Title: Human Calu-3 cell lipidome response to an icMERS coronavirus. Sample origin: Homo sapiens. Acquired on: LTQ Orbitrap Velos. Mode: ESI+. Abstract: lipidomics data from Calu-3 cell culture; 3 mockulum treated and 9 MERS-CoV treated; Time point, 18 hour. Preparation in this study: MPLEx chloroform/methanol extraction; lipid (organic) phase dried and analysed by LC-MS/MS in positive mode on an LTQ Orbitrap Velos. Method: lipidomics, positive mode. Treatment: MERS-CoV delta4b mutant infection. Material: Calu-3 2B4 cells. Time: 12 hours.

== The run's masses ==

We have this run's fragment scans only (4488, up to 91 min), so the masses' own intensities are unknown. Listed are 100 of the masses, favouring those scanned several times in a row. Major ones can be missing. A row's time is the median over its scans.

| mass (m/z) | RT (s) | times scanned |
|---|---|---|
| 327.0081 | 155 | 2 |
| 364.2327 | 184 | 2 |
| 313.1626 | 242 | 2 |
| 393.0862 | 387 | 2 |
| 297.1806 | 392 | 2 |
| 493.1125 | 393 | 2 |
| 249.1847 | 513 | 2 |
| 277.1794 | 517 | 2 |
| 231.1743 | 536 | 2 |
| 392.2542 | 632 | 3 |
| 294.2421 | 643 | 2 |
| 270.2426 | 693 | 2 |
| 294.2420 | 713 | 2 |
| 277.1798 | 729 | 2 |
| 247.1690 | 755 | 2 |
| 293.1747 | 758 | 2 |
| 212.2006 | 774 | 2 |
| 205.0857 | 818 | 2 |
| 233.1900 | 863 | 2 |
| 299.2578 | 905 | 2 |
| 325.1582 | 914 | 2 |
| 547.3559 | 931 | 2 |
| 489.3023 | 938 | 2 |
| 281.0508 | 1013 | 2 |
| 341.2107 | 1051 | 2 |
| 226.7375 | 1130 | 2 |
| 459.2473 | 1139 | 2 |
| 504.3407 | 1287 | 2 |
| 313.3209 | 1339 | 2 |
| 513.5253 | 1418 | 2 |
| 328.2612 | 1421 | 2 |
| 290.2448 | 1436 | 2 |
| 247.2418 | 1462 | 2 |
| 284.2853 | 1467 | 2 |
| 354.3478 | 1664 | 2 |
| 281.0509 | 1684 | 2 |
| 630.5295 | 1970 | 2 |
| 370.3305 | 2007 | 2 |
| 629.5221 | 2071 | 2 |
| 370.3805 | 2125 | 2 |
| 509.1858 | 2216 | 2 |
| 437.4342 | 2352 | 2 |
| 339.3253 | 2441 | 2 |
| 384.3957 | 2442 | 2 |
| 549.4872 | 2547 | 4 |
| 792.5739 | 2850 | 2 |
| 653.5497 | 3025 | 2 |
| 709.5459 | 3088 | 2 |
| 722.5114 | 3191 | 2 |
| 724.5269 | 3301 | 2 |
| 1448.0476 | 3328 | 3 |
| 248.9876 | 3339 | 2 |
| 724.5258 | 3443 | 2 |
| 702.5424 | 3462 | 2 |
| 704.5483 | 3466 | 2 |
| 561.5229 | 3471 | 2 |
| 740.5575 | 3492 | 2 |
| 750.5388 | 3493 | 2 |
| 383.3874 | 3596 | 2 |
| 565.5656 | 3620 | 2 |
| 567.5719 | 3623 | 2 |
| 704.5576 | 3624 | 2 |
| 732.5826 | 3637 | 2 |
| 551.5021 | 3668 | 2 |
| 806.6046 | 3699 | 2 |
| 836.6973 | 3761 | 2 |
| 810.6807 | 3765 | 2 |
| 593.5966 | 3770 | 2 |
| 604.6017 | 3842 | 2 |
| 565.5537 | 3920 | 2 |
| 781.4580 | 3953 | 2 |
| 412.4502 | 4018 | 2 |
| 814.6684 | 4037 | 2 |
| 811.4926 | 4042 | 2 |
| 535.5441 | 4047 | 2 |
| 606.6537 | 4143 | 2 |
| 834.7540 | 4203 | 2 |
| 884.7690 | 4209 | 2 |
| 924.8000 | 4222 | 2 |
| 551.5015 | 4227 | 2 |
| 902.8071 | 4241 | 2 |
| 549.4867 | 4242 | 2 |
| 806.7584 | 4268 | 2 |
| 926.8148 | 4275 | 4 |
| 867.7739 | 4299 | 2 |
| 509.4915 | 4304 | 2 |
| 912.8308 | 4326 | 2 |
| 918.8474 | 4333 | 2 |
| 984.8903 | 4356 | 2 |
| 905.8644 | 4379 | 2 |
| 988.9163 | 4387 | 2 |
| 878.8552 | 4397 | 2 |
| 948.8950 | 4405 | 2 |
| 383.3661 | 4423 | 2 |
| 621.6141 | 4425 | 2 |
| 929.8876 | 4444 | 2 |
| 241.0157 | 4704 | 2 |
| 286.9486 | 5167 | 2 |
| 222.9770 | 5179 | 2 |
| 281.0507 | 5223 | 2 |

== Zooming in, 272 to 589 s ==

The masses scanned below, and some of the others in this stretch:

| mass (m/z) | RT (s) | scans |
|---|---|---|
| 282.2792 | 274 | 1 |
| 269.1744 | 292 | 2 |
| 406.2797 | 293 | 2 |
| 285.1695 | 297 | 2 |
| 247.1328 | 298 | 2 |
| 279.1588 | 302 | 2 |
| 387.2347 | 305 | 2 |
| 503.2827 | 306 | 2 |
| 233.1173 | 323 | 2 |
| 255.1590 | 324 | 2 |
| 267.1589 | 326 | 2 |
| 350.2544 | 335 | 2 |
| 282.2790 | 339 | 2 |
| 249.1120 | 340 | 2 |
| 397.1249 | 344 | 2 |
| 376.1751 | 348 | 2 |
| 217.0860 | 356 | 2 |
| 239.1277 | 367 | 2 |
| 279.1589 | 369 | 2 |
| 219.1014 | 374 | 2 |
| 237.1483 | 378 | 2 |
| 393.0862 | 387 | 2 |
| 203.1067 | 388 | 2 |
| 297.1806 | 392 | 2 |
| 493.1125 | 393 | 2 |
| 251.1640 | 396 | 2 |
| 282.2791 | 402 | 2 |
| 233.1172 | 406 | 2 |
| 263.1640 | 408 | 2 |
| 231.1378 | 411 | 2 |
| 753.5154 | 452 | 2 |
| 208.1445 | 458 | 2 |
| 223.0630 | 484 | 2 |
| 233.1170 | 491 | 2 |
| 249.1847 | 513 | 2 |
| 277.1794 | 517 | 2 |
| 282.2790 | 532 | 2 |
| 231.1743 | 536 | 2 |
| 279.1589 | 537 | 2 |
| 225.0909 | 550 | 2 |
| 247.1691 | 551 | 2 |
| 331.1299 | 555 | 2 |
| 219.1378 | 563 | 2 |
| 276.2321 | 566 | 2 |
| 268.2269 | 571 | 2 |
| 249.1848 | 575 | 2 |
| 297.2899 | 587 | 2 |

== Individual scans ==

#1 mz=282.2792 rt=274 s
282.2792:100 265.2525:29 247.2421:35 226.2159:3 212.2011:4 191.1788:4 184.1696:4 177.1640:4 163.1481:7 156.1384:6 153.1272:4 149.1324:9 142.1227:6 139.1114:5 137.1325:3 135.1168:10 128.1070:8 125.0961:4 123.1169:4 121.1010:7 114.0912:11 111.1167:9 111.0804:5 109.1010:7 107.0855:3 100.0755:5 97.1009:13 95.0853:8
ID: FA 18:1 amide, C18H35NO, [M+H]+ (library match). Double-bond position and branching are not determined.
Peak assignments:
95.0853 C7H11+ (C11H25NO lost)
97.1009 C7H13+ (C11H23NO lost)
100.0755 C5H10NO+ (C13H26 lost)
107.0855 C8H11+
109.1010 C8H13+ (C10H23NO lost)
111.0804 C7H11O+ (C11H25N lost)
111.1167 C8H15+ (C10H21NO lost)
114.0912 C6H12NO+ (C12H24 lost)
121.1010 C9H13+
123.1169 C9H15+ (C9H21NO lost)
125.0961 C8H13O+ (C10H23N lost)
128.1070 C7H14NO+ (C11H22 lost)
135.1168 C10H15+
137.1325 C10H17+ (C8H19NO lost)
139.1114 C9H15O+ (C9H21N lost)
142.1227 C8H16NO+ (C10H20 lost)
149.1324 C11H17+
153.1272 C10H17O+ (C8H19N lost)
156.1384 C9H18NO+ (C9H18 lost)
184.1696 C11H22NO+ (C7H14 lost)
212.2011 C13H26NO+ (C5H10 lost)
226.2159 C14H28NO+ (C4H8 lost)
247.2421 C18H31+ (H2O + NH3 lost)
265.2525 C18H33O+ (NH3 lost)
282.2792 C18H36NO+ (precursor)

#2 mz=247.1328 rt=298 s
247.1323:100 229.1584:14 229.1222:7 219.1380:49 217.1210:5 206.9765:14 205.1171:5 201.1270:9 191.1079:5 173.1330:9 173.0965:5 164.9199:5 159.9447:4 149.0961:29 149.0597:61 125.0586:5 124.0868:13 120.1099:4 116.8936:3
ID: The ion is C15H19O3+.
Peak assignments:
149.0597 C9H9O2+ (C6H10O lost)
149.0961 C10H13O+ (C5H6O2 lost)
173.0965 C12H13O+ (C3H6O2 lost)
173.1330 C13H17+ (C2H2O3 lost)
201.1270 C14H17O+ (CH2O2 lost)
219.1380 C14H19O2+ (CO lost)
229.1222 C15H17O2+ (H2O lost)
247.1323 C15H19O3+ (precursor)

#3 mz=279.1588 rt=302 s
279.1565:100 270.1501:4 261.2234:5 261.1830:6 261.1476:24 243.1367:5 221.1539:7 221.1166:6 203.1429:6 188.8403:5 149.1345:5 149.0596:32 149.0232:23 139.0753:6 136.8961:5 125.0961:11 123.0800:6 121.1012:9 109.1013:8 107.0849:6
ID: Ion C16H23O4+, likely [M+H]+ of C16H22O4; structure open.
Possible structures for C16H22O4 [M+H]+ (probability):
Dibutyl phthalate, CCCCOC(=O)c1ccccc1C(=O)OCCCC: 0.26
something else: 0.74
Peak assignments:
107.0849 C8H11+ (C8H12O4 lost)
109.1013 C8H13+ (C8H10O4 lost)
121.1012 C9H13+ (C7H10O4 lost)
123.0800 C8H11O+ (C8H12O3 lost)
125.0961 C8H13O+ (C8H10O3 lost)
139.0753 C8H11O2+ (C8H12O2 lost)
149.0232 C8H5O3+ (C8H18O lost)
149.0596 C9H9O2+ (C7H14O2 lost)
203.1429 C14H19O+ (C2H4O3 lost)
221.1166 C13H17O3+ (C3H6O lost)
221.1539 C14H21O2+ (C2H2O2 lost)
261.1476 C16H21O3+ (H2O lost)
279.1565 C16H23O4+ (precursor)

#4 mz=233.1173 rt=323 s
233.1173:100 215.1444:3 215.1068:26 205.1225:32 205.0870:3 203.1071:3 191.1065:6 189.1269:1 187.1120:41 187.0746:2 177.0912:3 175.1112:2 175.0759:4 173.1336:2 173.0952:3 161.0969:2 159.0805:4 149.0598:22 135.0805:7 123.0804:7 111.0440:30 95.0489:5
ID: The ion is C14H17O3+.
Peak assignments:
95.0489 C6H7O+ (C8H10O2 lost)
111.0440 C6H7O2+ (C8H10O lost)
123.0804 C8H11O+ (C6H6O2 lost)
135.0805 C9H11O+ (C5H6O2 lost)
149.0598 C9H9O2+ (C5H8O lost)
159.0805 C11H11O+ (C3H6O2 lost)
173.0952 C12H13O+ (C2H4O2 lost)
175.0759 C11H11O2+ (C3H6O lost)
175.1112 C12H15O+ (C2H2O2 lost)
177.0912 C11H13O2+ (C3H4O lost)
187.1120 C13H15O+ (CH2O2 lost)
191.1065 C12H15O2+ (C2H2O lost)
203.1071 C13H15O2+ (CH2O lost)
205.1225 C13H17O2+ (CO lost)
215.1068 C14H15O2+ (H2O lost)
233.1173 C14H17O3+ (precursor)

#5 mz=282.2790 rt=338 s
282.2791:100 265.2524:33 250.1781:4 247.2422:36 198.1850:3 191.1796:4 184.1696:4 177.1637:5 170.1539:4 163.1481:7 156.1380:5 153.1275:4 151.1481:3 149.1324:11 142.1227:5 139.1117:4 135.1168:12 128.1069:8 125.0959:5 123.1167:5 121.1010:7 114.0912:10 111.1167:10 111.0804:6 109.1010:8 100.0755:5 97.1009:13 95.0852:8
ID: C18H35NO, seen as [M+H]+: FA 18:1 amide. The chain is known only by its carbons and double bonds.
Peak assignments:
95.0852 C7H11+ (C11H25NO lost)
97.1009 C7H13+ (C11H23NO lost)
100.0755 C5H10NO+ (C13H26 lost)
109.1010 C8H13+ (C10H23NO lost)
111.0804 C7H11O+ (C11H25N lost)
111.1167 C8H15+ (C10H21NO lost)
114.0912 C6H12NO+ (C12H24 lost)
121.1010 C9H13+
123.1167 C9H15+ (C9H21NO lost)
125.0959 C8H13O+ (C10H23N lost)
128.1069 C7H14NO+ (C11H22 lost)
135.1168 C10H15+
139.1117 C9H15O+ (C9H21N lost)
142.1227 C8H16NO+ (C10H20 lost)
149.1324 C11H17+
151.1481 C11H19+ (C7H17NO lost)
153.1275 C10H17O+ (C8H19N lost)
156.1380 C9H18NO+ (C9H18 lost)
170.1539 C10H20NO+ (C8H16 lost)
184.1696 C11H22NO+ (C7H14 lost)
198.1850 C12H24NO+ (C6H12 lost)
247.2422 C18H31+ (H2O + NH3 lost)
265.2524 C18H33O+ (NH3 lost)
282.2791 C18H36NO+ (precursor)

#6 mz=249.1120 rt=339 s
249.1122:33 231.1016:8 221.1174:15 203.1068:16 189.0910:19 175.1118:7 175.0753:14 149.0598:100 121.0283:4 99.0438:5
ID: The ion is C14H17O4+.
Peak assignments:
99.0438 C5H7O2+ (C9H10O2 lost)
121.0283 C7H5O2+ (C7H12O2 lost)
149.0598 C9H9O2+ (C5H8O2 lost)
175.0753 C11H11O2+ (C3H6O2 lost)
175.1118 C12H15O+ (C2H2O3 lost)
189.0910 C12H13O2+ (C2H4O2 lost)
203.1068 C13H15O2+ (CH2O2 lost)
221.1174 C13H17O3+ (CO lost)
231.1016 C14H15O3+ (H2O lost)
249.1122 C14H17O4+ (precursor)

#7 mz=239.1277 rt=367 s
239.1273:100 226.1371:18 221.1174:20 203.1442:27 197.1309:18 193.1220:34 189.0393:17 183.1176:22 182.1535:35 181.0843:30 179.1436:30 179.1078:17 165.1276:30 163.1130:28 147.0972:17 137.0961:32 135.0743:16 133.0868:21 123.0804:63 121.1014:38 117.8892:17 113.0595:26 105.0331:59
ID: The ion is C13H19O4+.
Peak assignments:
105.0331 C7H5O+ (C6H14O3 lost)
113.0595 C6H9O2+ (C7H10O2 lost)
121.1014 C9H13+ (C4H6O4 lost)
123.0804 C8H11O+ (C5H8O3 lost)
133.0868 C6H13O3+ (C7H6O lost)
137.0961 C9H13O+ (C4H6O3 lost)
165.1276 C11H17O+ (C2H2O3 lost)
193.1220 C12H17O2+ (CH2O2 lost)
221.1174 C13H17O3+ (H2O lost)
239.1273 C13H19O4+ (precursor)

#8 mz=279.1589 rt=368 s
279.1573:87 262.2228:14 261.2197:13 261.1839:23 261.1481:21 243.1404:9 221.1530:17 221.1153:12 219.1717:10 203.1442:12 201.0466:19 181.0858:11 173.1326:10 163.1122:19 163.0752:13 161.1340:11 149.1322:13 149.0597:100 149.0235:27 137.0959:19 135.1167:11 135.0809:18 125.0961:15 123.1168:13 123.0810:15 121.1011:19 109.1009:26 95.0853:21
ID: The ion is C16H23O4+.
Peak assignments:
95.0853 C7H11+ (C9H12O4 lost)
109.1009 C8H13+ (C8H10O4 lost)
121.1011 C9H13+ (C7H10O4 lost)
123.0810 C8H11O+ (C8H12O3 lost)
123.1168 C9H15+ (C7H8O4 lost)
125.0961 C8H13O+ (C8H10O3 lost)
135.0809 C9H11O+ (C7H12O3 lost)
135.1167 C10H15+ (C6H8O4 lost)
137.0959 C9H13O+ (C7H10O3 lost)
149.0235 C8H5O3+ (C8H18O lost)
149.0597 C9H9O2+ (C7H14O2 lost)
149.1322 C11H17+ (C5H6O4 lost)
163.0752 C10H11O2+ (C6H12O2 lost)
163.1122 C11H15O+ (C5H8O3 lost)
173.1326 C13H17+ (C3H6O4 lost)
181.0858 C10H13O3+ (C6H10O lost)
221.1530 C14H21O2+ (C2H2O2 lost)
261.1481 C16H21O3+ (H2O lost)
279.1573 C16H23O4+ (precursor)

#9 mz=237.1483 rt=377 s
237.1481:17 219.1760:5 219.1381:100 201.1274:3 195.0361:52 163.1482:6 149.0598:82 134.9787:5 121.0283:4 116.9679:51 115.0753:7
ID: Ion C14H21O3+, likely [M+H]+ of C14H20O3; structure open.
Peak assignments:
115.0753 C6H11O2+ (C8H10O lost)
121.0283 C7H5O2+ (C7H16O lost)
149.0598 C9H9O2+ (C5H12O lost)
163.1482 C12H19+ (C2H2O3 lost)
219.1381 C14H19O2+ (H2O lost)
237.1481 C14H21O3+ (precursor)

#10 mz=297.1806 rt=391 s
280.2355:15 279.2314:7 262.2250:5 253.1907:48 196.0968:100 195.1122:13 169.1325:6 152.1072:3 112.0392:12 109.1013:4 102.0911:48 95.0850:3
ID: The ion is C15H25N2O4+.
Peak assignments:
102.0911 C5H12NO+ (C10H13NO3 lost)
109.1013 C8H13+ (C7H12N2O4 lost)
112.0392 C5H6NO2+ (C10H19NO2 lost)
169.1325 C9H17N2O+ (C6H8O3 lost)
195.1122 C10H15N2O2+ (C5H10O2 lost)
196.0968 C10H14NO3+ (C5H11NO lost)
253.1907 C14H25N2O2+ (CO2 lost)

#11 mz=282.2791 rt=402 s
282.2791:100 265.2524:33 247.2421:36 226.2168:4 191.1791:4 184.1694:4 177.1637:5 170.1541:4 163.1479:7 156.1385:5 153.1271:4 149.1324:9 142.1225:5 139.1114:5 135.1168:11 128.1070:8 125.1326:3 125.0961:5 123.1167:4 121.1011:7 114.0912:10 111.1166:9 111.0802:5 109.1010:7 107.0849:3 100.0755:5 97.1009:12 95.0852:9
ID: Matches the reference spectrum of FA 18:1 amide: C18H35NO, ion [M+H]+. The chain is known only by its carbons and double bonds.
Peak assignments:
95.0852 C7H11+ (C11H25NO lost)
97.1009 C7H13+ (C11H23NO lost)
100.0755 C5H10NO+ (C13H26 lost)
107.0849 C8H11+
109.1010 C8H13+ (C10H23NO lost)
111.0802 C7H11O+ (C11H25N lost)
111.1166 C8H15+ (C10H21NO lost)
114.0912 C6H12NO+ (C12H24 lost)
121.1011 C9H13+
123.1167 C9H15+ (C9H21NO lost)
125.0961 C8H13O+ (C10H23N lost)
125.1326 C9H17+ (C9H19NO lost)
128.1070 C7H14NO+ (C11H22 lost)
135.1168 C10H15+
139.1114 C9H15O+ (C9H21N lost)
142.1225 C8H16NO+ (C10H20 lost)
149.1324 C11H17+
153.1271 C10H17O+ (C8H19N lost)
156.1385 C9H18NO+ (C9H18 lost)
170.1541 C10H20NO+ (C8H16 lost)
184.1694 C11H22NO+ (C7H14 lost)
226.2168 C14H28NO+ (C4H8 lost)
247.2421 C18H31+ (H2O + NH3 lost)
265.2524 C18H33O+ (NH3 lost)
282.2791 C18H36NO+ (precursor)

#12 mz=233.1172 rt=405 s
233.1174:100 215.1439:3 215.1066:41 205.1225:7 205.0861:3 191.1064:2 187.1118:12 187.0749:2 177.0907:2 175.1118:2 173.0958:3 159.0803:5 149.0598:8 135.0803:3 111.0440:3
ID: The ion is C14H17O3+.
Peak assignments:
111.0440 C6H7O2+ (C8H10O lost)
135.0803 C9H11O+ (C5H6O2 lost)
149.0598 C9H9O2+ (C5H8O lost)
159.0803 C11H11O+ (C3H6O2 lost)
173.0958 C12H13O+ (C2H4O2 lost)
175.1118 C12H15O+ (C2H2O2 lost)
177.0907 C11H13O2+ (C3H4O lost)
187.0749 C12H11O2+ (C2H6O lost)
187.1118 C13H15O+ (CH2O2 lost)
191.1064 C12H15O2+ (C2H2O lost)
205.0861 C12H13O3+ (C2H4 lost)
205.1225 C13H17O2+ (CO lost)
215.1066 C14H15O2+ (H2O lost)
233.1174 C14H17O3+ (precursor)

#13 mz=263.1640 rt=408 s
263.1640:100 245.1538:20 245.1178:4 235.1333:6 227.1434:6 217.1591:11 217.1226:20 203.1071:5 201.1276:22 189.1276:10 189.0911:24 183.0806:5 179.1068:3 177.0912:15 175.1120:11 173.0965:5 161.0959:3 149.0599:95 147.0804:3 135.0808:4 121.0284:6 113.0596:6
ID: The ion is C16H23O3+.
Peak assignments:
113.0596 C6H9O2+ (C10H14O lost)
121.0284 C7H5O2+ (C9H18O lost)
149.0599 C9H9O2+ (C7H14O lost)
173.0965 C12H13O+ (C4H10O2 lost)
175.1120 C12H15O+ (C4H8O2 lost)
177.0912 C11H13O2+ (C5H10O lost)
183.0806 C13H11O+
189.0911 C12H13O2+ (C4H10O lost)
189.1276 C13H17O+ (C3H6O2 lost)
201.1276 C14H17O+ (C2H6O2 lost)
203.1071 C13H15O2+ (C3H8O lost)
217.1226 C14H17O2+ (C2H6O lost)
217.1591 C15H21O+ (CH2O2 lost)
227.1434 C16H19O+ (2 H2O lost)
235.1333 C14H19O3+ (C2H4 lost)
245.1538 C16H21O2+ (H2O lost)
263.1640 C16H23O3+ (precursor)

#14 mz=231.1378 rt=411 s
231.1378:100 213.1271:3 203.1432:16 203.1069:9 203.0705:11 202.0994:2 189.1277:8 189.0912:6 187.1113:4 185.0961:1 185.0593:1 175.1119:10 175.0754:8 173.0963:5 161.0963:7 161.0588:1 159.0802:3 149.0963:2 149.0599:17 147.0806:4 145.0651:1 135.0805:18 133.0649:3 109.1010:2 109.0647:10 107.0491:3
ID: The ion is C15H19O2+.
Peak assignments:
107.0491 C7H7O+ (C8H12O lost)
109.0647 C7H9O+ (C8H10O lost)
109.1010 C8H13+ (C7H6O2 lost)
133.0649 C9H9O+ (C6H10O lost)
135.0805 C9H11O+ (C6H8O lost)
145.0651 C10H9O+ (C5H10O lost)
147.0806 C10H11O+ (C5H8O lost)
149.0599 C9H9O2+ (C6H10 lost)
149.0963 C10H13O+ (C5H6O lost)
159.0802 C11H11O+ (C4H8O lost)
161.0588 C10H9O2+ (C5H10 lost)
161.0963 C11H13O+ (C4H6O lost)
173.0963 C12H13O+ (C3H6O lost)
175.0754 C11H11O2+ (C4H8 lost)
175.1119 C12H15O+ (C3H4O lost)
185.0961 C13H13O+ (C2H6O lost)
187.1113 C13H15O+ (C2H4O lost)
189.0912 C12H13O2+ (C3H6 lost)
189.1277 C13H17O+ (C2H2O lost)
203.1069 C13H15O2+ (C2H4 lost)
203.1432 C14H19O+ (CO lost)
213.1271 C15H17O+ (H2O lost)
231.1378 C15H19O2+ (precursor)

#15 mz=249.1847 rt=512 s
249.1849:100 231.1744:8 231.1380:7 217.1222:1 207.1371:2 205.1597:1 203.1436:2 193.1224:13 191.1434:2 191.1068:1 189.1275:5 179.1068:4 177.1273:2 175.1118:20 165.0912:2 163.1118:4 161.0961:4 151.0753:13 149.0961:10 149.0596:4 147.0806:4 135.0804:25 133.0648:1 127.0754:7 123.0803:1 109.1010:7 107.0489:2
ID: The ion is C16H25O2+.
Peak assignments:
107.0489 C7H7O+ (C9H18O lost)
109.1010 C8H13+ (C8H12O2 lost)
127.0754 C7H11O2+ (C9H14 lost)
133.0648 C9H9O+ (C7H16O lost)
135.0804 C9H11O+ (C7H14O lost)
147.0806 C10H11O+ (C6H14O lost)
149.0596 C9H9O2+ (C7H16 lost)
149.0961 C10H13O+ (C6H12O lost)
151.0753 C9H11O2+ (C7H14 lost)
161.0961 C11H13O+ (C5H12O lost)
163.1118 C11H15O+ (C5H10O lost)
165.0912 C10H13O2+ (C6H12 lost)
175.1118 C12H15O+ (C4H10O lost)
177.1273 C12H17O+ (C4H8O lost)
179.1068 C11H15O2+ (C5H10 lost)
189.1275 C13H17O+ (C3H8O lost)
191.1068 C12H15O2+ (C4H10 lost)
191.1434 C13H19O+ (C3H6O lost)
193.1224 C12H17O2+ (C4H8 lost)
203.1436 C14H19O+ (C2H6O lost)
207.1371 C13H19O2+ (C3H6 lost)
231.1744 C16H23O+ (H2O lost)
249.1849 C16H25O2+ (precursor)

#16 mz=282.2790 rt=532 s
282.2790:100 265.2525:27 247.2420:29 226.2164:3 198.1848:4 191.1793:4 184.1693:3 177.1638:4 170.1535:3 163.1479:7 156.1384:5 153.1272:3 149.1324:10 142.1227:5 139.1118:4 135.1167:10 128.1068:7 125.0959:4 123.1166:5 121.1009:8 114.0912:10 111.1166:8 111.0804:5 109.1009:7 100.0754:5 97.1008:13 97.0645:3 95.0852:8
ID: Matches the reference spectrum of FA 18:1 amide: C18H35NO, ion [M+H]+. The chain is known only by its carbons and double bonds.
Peak assignments:
95.0852 C7H11+ (C11H25NO lost)
97.0645 C6H9O+ (C12H27N lost)
97.1008 C7H13+ (C11H23NO lost)
100.0754 C5H10NO+ (C13H26 lost)
109.1009 C8H13+ (C10H23NO lost)
111.0804 C7H11O+ (C11H25N lost)
111.1166 C8H15+ (C10H21NO lost)
114.0912 C6H12NO+ (C12H24 lost)
121.1009 C9H13+
123.1166 C9H15+ (C9H21NO lost)
125.0959 C8H13O+ (C10H23N lost)
128.1068 C7H14NO+ (C11H22 lost)
135.1167 C10H15+
139.1118 C9H15O+ (C9H21N lost)
142.1227 C8H16NO+ (C10H20 lost)
149.1324 C11H17+
153.1272 C10H17O+ (C8H19N lost)
156.1384 C9H18NO+ (C9H18 lost)
170.1535 C10H20NO+ (C8H16 lost)
184.1693 C11H22NO+ (C7H14 lost)
198.1848 C12H24NO+ (C6H12 lost)
226.2164 C14H28NO+ (C4H8 lost)
247.2420 C18H31+ (H2O + NH3 lost)
265.2525 C18H33O+ (NH3 lost)
282.2790 C18H36NO+ (precursor)

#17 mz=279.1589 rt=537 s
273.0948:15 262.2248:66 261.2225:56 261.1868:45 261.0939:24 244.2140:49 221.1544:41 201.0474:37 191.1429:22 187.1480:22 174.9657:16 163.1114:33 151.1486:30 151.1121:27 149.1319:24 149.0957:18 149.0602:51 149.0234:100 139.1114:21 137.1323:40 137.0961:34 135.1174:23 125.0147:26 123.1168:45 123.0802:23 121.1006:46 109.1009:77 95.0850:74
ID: The ion is C16H23O4+.
Peak assignments:
95.0850 C7H11+ (C9H12O4 lost)
109.1009 C8H13+ (C8H10O4 lost)
121.1006 C9H13+ (C7H10O4 lost)
123.0802 C8H11O+ (C8H12O3 lost)
123.1168 C9H15+ (C7H8O4 lost)
135.1174 C10H15+ (C6H8O4 lost)
137.0961 C9H13O+ (C7H10O3 lost)
137.1323 C10H17+ (C6H6O4 lost)
139.1114 C9H15O+ (C7H8O3 lost)
149.0234 C8H5O3+ (C8H18O lost)
149.0602 C9H9O2+ (C7H14O2 lost)
149.0957 C10H13O+ (C6H10O3 lost)
149.1319 C11H17+ (C5H6O4 lost)
151.1121 C10H15O+ (C6H8O3 lost)
151.1486 C11H19+ (C5H4O4 lost)
163.1114 C11H15O+ (C5H8O3 lost)
187.1480 C14H19+ (C2H4O4 lost)
191.1429 C13H19O+ (C3H4O3 lost)
221.1544 C14H21O2+ (C2H2O2 lost)

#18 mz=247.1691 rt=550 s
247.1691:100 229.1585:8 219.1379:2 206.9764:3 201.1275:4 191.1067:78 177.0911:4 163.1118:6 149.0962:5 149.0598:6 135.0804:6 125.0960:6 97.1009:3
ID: The ion is C16H23O2+.
Peak assignments:
125.0960 C8H13O+ (C8H10O lost)
135.0804 C9H11O+ (C7H12O lost)
149.0598 C9H9O2+ (C7H14 lost)
149.0962 C10H13O+ (C6H10O lost)
163.1118 C11H15O+ (C5H8O lost)
177.0911 C11H13O2+ (C5H10 lost)
191.1067 C12H15O2+ (C4H8 lost)
201.1275 C14H17O+ (C2H6O lost)
229.1585 C16H21O+ (H2O lost)
247.1691 C16H23O2+ (precursor)

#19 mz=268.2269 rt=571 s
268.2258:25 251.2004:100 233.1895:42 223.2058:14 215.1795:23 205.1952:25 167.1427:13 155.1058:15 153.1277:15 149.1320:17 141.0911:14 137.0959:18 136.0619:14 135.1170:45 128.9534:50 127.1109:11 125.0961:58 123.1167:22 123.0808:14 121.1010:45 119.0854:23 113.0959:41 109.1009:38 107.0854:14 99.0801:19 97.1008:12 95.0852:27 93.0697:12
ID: The ion is C16H30NO2+.
Peak assignments:
93.0697 C7H9+ (C9H21NO2 lost)
95.0852 C7H11+ (C9H19NO2 lost)
97.1008 C7H13+ (C9H17NO2 lost)
99.0801 C6H11O+ (C10H19NO lost)
107.0854 C8H11+ (C8H19NO2 lost)
109.1009 C8H13+ (C8H17NO2 lost)
113.0959 C7H13O+ (C9H17NO lost)
119.0854 C9H11+
121.1010 C9H13+ (C7H17NO2 lost)
123.0808 C8H11O+ (C8H19NO lost)
123.1167 C9H15+ (C7H15NO2 lost)
125.0961 C8H13O+ (C8H17NO lost)
127.1109 C8H15O+ (C8H15NO lost)
135.1170 C10H15+ (C6H15NO2 lost)
137.0959 C9H13O+ (C7H17NO lost)
141.0911 C8H13O2+ (C8H17N lost)
149.1320 C11H17+ (C5H13NO2 lost)
153.1277 C10H17O+ (C6H13NO lost)
155.1058 C9H15O2+ (C7H15N lost)
167.1427 C11H19O+ (C5H11NO lost)
205.1952 C15H25+ (CH5NO2 lost)
215.1795 C16H23+ (2 H2O + NH3 lost)
223.2058 C15H27O+ (CH3NO lost)
233.1895 C16H25O+ (H2O + NH3 lost)
251.2004 C16H27O2+ (NH3 lost)
268.2258 C16H30NO2+ (precursor)

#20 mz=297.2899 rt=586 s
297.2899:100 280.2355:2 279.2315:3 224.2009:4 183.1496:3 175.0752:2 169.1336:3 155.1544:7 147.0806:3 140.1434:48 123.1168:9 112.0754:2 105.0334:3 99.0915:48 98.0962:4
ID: Ion C18H37N2O+, likely [M+H]+ of C18H36N2O; structure open.
Possible structures for C18H36N2O [M+H]+ (probability):
N-(2,2,6,6-tetramethylpiperidin-4-yl)nonanamide, CCCCCCCCC(=O)NC1CC(C)(C)NC(C)(C)C1: 0.16
CC1(C)CC(OC2CC(C)(C)NC(C)(C)C2)CC(C)(C)N1: 0.14
CC1(C)CCCC(C)(C)N1N1C(C)(C)CC(O)CC1(C)C: 0.10
something else: 0.60
Peak assignments:
98.0962 C6H12N+ (C12H25NO lost)
99.0915 C5H11N2+ (C13H26O lost)
112.0754 C6H10NO+ (C12H27N lost)
123.1168 C9H15+ (C9H22N2O lost)
140.1434 C9H18N+ (C9H19NO lost)
155.1544 C9H19N2+ (C9H18O lost)
169.1336 C9H17N2O+ (C9H20 lost)
183.1496 C10H19N2O+ (C8H18 lost)
224.2009 C14H26NO+ (C4H11N lost)
297.2899 C18H37N2O+ (precursor)

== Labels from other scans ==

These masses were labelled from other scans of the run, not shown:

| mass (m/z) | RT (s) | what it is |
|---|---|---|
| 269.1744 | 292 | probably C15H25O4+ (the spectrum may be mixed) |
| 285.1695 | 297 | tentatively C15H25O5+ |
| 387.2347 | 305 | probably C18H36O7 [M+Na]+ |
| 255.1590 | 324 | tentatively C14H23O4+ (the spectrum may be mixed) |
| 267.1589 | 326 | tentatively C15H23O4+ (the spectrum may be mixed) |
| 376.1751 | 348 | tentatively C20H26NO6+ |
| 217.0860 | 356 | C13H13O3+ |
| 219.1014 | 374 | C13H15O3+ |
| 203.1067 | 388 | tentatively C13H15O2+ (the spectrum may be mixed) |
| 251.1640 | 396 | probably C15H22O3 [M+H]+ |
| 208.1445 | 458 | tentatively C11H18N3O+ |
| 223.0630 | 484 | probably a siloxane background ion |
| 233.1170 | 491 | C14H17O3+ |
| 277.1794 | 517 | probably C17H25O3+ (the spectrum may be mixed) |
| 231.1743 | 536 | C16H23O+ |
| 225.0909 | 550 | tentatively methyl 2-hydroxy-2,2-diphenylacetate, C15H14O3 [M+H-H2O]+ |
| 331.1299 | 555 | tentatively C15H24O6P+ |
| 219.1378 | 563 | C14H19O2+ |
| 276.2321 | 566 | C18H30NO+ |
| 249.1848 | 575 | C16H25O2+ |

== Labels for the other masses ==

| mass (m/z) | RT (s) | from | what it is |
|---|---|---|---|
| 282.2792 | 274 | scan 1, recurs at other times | putatively FA 18:1 amide, C18H35NO [M+H]+, usually a lab contaminant (perhaps background, or a peak's tail) |
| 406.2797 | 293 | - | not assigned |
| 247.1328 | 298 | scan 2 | C15H19O3+ |
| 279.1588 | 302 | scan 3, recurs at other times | probably C16H22O4 [M+H]+ (perhaps background, or a peak's tail) |
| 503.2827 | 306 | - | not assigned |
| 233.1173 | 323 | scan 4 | C14H17O3+ |
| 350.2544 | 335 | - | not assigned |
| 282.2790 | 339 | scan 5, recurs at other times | putatively FA 18:1 amide, C18H35NO [M+H]+, usually a lab contaminant (perhaps background, or a peak's tail) |
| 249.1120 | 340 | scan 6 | C14H17O4+ |
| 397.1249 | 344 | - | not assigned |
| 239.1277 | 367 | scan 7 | C13H19O4+ |
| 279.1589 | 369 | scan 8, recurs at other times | C16H23O4+ (perhaps background, or a peak's tail) |
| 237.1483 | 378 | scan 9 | probably C14H20O3 [M+H]+ |
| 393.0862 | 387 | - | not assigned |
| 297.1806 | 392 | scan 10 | C15H25N2O4+ |
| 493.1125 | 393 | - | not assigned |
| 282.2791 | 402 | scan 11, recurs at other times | putatively FA 18:1 amide, C18H35NO [M+H]+, usually a lab contaminant (perhaps background, or a peak's tail) |
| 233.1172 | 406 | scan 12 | C14H17O3+ |
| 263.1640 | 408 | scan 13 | C16H23O3+ |
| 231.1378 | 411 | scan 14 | C15H19O2+ |
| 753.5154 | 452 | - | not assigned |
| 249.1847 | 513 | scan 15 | C16H25O2+ |
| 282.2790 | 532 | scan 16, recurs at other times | putatively FA 18:1 amide, C18H35NO [M+H]+, usually a lab contaminant (perhaps background, or a peak's tail) |
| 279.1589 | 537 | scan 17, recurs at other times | C16H23O4+ (perhaps background, or a peak's tail) |
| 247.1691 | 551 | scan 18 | C16H23O2+ |
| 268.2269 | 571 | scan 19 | C16H30NO2+ |
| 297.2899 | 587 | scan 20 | probably C18H36N2O [M+H]+ |